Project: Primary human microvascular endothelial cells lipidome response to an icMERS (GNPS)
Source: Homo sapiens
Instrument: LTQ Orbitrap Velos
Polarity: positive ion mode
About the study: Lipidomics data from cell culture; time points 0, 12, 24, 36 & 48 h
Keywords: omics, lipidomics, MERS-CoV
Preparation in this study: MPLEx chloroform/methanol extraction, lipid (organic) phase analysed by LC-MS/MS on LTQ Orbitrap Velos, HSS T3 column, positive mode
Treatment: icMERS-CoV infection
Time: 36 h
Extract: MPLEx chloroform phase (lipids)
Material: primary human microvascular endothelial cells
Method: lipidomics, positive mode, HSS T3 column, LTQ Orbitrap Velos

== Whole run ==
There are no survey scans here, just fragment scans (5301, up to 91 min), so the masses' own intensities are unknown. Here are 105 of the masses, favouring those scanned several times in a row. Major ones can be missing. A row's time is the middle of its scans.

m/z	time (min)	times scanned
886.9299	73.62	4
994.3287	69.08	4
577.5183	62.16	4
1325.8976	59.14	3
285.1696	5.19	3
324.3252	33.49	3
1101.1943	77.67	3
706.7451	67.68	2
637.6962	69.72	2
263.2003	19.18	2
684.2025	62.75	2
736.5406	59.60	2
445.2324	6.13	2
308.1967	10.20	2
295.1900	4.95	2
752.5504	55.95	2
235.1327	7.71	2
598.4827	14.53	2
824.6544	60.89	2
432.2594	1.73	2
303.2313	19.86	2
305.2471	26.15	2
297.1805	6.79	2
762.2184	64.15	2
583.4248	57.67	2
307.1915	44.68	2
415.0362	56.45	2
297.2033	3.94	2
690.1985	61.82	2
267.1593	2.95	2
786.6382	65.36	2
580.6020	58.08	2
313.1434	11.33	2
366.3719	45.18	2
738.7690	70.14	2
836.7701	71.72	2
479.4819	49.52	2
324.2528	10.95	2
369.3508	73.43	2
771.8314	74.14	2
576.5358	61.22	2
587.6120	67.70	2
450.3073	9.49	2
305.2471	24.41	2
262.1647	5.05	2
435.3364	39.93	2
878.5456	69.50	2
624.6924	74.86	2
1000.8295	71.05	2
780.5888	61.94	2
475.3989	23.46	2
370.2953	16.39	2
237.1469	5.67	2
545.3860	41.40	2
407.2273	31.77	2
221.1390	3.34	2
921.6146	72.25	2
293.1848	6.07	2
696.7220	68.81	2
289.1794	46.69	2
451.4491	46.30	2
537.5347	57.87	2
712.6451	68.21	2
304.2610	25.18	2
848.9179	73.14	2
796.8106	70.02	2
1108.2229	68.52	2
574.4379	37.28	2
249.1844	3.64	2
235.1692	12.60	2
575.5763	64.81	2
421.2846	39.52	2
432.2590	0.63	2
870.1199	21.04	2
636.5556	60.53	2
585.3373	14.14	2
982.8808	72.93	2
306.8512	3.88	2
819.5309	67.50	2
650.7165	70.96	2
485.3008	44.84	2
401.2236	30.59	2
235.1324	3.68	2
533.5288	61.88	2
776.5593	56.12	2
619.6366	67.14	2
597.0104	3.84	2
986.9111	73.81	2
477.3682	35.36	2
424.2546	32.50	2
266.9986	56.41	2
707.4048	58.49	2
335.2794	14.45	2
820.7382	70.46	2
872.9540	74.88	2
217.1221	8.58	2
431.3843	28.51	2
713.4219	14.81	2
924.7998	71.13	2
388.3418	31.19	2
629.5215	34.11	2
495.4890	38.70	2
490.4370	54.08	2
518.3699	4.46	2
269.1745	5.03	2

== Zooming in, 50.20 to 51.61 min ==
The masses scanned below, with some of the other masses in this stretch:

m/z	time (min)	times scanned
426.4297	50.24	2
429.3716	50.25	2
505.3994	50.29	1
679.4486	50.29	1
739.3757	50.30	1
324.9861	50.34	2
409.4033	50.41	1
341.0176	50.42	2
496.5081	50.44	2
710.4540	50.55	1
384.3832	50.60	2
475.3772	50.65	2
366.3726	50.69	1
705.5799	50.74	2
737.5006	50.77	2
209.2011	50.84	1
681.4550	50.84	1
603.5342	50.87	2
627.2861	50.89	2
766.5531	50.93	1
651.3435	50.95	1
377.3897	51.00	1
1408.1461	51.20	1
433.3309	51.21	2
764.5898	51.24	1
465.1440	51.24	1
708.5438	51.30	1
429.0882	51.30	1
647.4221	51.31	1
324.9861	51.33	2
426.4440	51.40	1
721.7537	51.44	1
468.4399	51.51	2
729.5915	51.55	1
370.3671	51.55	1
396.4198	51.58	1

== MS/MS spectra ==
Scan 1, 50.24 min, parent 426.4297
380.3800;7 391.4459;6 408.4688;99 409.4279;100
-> Ion C27H56NO2+, likely [M+H]+ of C27H55NO2; structure open. A better scan would help confirm this. Confidence 0.71.

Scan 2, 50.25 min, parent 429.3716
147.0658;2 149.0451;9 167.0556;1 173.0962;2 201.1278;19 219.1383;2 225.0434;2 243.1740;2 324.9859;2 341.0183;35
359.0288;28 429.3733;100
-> Likely siloxane background ion. Confidence 0.95.

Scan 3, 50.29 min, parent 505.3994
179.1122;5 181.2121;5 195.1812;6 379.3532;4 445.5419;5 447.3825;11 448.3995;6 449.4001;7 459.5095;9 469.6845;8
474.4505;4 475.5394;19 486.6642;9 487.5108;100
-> Tentative composition C30H53N2O4+. A better scan would help confirm this.

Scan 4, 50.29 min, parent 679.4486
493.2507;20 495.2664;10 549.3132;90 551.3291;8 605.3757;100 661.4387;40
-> Candidate ion formulas, none certain: C49H59O2+ 0.45; C42H64O5P+ 0.32; C32H63N4O11+ 0.13. Mass differences fit H2O to 661.4387.

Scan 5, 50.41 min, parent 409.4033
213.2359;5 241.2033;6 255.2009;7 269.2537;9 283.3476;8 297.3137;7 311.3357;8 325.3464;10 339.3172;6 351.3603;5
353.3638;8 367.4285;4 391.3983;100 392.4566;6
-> Ion formula C27H53O2+; adduct and structure open. A better scan would help confirm this.

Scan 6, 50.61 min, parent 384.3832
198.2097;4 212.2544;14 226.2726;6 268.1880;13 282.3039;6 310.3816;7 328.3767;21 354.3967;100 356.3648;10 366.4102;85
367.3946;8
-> Ion formula C24H50NO2+; adduct and structure open.

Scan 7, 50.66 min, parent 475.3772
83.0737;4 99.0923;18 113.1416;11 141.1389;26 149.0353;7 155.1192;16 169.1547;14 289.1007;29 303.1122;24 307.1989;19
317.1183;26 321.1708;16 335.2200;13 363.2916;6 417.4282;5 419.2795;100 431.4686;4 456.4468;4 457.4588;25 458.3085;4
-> Tentative composition C30H51O4+. A better scan would help confirm this. Much of the strong signal is not assigned to this ion.

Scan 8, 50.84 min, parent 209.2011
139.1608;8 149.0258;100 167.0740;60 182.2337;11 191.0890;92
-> Ion formula C13H25N2+; adduct and structure open. A better scan would help confirm this. Much of the strong signal is not assigned to this ion.

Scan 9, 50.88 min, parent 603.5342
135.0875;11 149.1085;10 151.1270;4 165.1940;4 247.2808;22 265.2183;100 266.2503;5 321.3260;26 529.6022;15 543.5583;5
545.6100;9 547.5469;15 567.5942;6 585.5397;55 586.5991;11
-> Ion formula C39H71O4+; adduct and structure open. A better scan would help confirm this.

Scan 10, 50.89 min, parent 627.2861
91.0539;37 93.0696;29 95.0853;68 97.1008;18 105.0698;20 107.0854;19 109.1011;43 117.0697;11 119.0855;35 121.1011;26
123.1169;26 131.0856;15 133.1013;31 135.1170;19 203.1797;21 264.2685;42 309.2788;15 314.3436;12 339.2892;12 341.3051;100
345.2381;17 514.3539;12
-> Small ions: 135.1170 C10H15+, 133.1013 C10H13+, 131.0856 C10H11+, 123.1169 C9H15+, 121.1011 C9H13+, 119.0855 C9H11+, 117.0697 C9H9+, 109.1011 C8H13+, 107.0854 C8H11+, 105.0698 C8H9+, 97.1008 C7H13+, 95.0853 C7H11+, 93.0696 C7H9+, 91.0539 C7H7+. Often a marker: 91.0539 (benzyl or tropylium); isomers are possible.

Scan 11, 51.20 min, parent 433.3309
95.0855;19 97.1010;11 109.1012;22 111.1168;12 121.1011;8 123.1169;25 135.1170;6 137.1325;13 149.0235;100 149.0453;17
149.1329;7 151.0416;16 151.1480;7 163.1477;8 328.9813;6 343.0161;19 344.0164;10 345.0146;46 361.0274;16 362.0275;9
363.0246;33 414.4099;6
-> Tentative composition C27H45O4+. Confidence 0.59.
Annotated peaks: 163.1477: C12H19+ | 151.1480: C11H19+ | 149.1329: C11H17+ | 149.0235: C8H5O3+ | 137.1325: C10H17+ | 135.1170: C10H15+ | 123.1169: C9H15+ | 121.1011: C9H13+ | 111.1168: C8H15+ | 109.1012: C8H13+ | 97.1010: C7H13+ | 95.0855: C7H11+

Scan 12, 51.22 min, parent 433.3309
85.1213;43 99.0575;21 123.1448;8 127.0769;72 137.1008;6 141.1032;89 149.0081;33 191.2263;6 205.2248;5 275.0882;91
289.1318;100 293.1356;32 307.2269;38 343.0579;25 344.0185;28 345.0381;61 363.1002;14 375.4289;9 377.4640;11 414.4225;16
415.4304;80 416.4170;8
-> Tentative composition C27H45O4+. Much of the strong signal is not assigned to this ion.

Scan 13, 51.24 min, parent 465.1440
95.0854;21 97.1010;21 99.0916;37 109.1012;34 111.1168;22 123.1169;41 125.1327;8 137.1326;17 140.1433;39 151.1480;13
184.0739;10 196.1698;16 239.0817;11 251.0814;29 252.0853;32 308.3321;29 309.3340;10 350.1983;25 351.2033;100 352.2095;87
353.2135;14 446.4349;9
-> Small ions: 151.1480 C11H19+, 140.1433 C9H18N+, 137.1326 C10H17+, 125.1327 C9H17+, 123.1169 C9H15+, 111.1168 C8H15+, 109.1012 C8H13+, 99.0916 C5H11N2+, 97.1010 C7H13+, 95.0854 C7H11+.

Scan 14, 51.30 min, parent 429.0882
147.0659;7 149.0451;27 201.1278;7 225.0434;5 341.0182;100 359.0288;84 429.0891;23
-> Likely siloxane background ion. Confidence 0.95.

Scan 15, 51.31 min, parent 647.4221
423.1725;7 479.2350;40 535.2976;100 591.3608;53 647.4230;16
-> Candidate ion formulas, none certain: C41H60O4P+ 0.39; C30H63O14+ 0.11. Mass differences fit C4H8 to 591.3608.

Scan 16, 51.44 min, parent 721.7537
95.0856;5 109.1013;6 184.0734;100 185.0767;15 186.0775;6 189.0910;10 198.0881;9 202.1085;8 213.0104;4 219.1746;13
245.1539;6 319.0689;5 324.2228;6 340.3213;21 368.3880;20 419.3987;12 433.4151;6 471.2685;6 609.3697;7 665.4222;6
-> Small ions: 109.1013 C8H13+, 95.0856 C7H11+.

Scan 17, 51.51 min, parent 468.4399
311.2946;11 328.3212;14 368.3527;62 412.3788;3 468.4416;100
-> Tentatively CCCCCCCCCCCCCCCCCC(=O)OCCN1C(C)(C)CC(O)CC1(C)C or a related isomer (C29H57NO3, [M+H]+). Confidence 0.52. Class: Fatty Acyls.
Structure candidates for C29H57NO3 [M+H]+, most likely first: CCCCCCCCCCCCCCCCCC(=O)OCCN1C(C)(C)CC(O)CC1(C)C, p=0.40 | none of these, p=0.60
Annotated peaks: 468.4416: precursor | 412.3788: C25H50NO3+ (loss of C4H8) | 368.3527: C23H46NO2+ | 328.3212: C20H42NO2+ | 311.2946: C20H39O2+

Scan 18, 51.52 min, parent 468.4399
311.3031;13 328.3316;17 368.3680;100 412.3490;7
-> Ion formula C29H58NO3+; adduct and structure open. A better scan would help confirm this.

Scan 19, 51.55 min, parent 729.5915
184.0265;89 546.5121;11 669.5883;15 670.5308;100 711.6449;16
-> Candidate ion formulas, none certain: C41H82N2O6P+ 0.13.

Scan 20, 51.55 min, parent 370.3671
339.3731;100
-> Tentative composition C23H48NO2+.

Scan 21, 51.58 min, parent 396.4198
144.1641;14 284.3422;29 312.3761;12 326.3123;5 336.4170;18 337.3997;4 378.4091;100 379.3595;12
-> Tentative composition C26H54NO+. Confidence 0.90.
Annotated peaks: 378.4091: C26H52N+ (loss of H2O)

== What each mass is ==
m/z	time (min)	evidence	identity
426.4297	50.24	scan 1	probably C27H55NO2 [M+H]+
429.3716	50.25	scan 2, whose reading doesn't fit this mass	unknown
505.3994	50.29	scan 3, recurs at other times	tentatively C30H53N2O4+ (perhaps background, or a peak's tail)
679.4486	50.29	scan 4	unknown
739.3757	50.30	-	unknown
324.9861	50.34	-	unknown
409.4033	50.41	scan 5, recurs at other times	probably C27H53O2+ (perhaps background, or a peak's tail)
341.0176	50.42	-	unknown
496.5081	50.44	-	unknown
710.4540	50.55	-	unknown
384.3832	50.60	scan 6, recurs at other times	probably C24H50NO2+ (perhaps background, or a peak's tail)
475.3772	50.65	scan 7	tentatively C30H51O4+ (the spectrum may be mixed)
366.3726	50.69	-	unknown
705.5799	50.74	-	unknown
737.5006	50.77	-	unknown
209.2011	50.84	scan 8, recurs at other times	probably C13H25N2+ (the spectrum may be mixed) (perhaps background, or a peak's tail)
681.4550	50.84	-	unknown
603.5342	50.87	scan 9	probably C39H71O4+
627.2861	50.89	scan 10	unknown
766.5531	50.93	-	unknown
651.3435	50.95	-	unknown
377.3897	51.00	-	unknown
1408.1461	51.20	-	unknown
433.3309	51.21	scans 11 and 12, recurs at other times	tentatively C27H45O4+ (perhaps background, or a peak's tail)
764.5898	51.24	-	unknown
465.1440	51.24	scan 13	unknown
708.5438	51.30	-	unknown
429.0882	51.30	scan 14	probably a siloxane background ion
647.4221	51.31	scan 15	unknown
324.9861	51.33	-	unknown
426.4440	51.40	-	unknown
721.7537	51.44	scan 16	unknown
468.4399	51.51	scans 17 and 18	tentatively CCCCCCCCCCCCCCCCCC(=O)OCCN1C(C)(C)CC(O)CC1(C)C or an isomer, C29H57NO3 [M+H]+, usually a lab contaminant
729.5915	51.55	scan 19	unknown
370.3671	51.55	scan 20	tentatively C23H48NO2+
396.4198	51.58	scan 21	tentatively C26H54NO+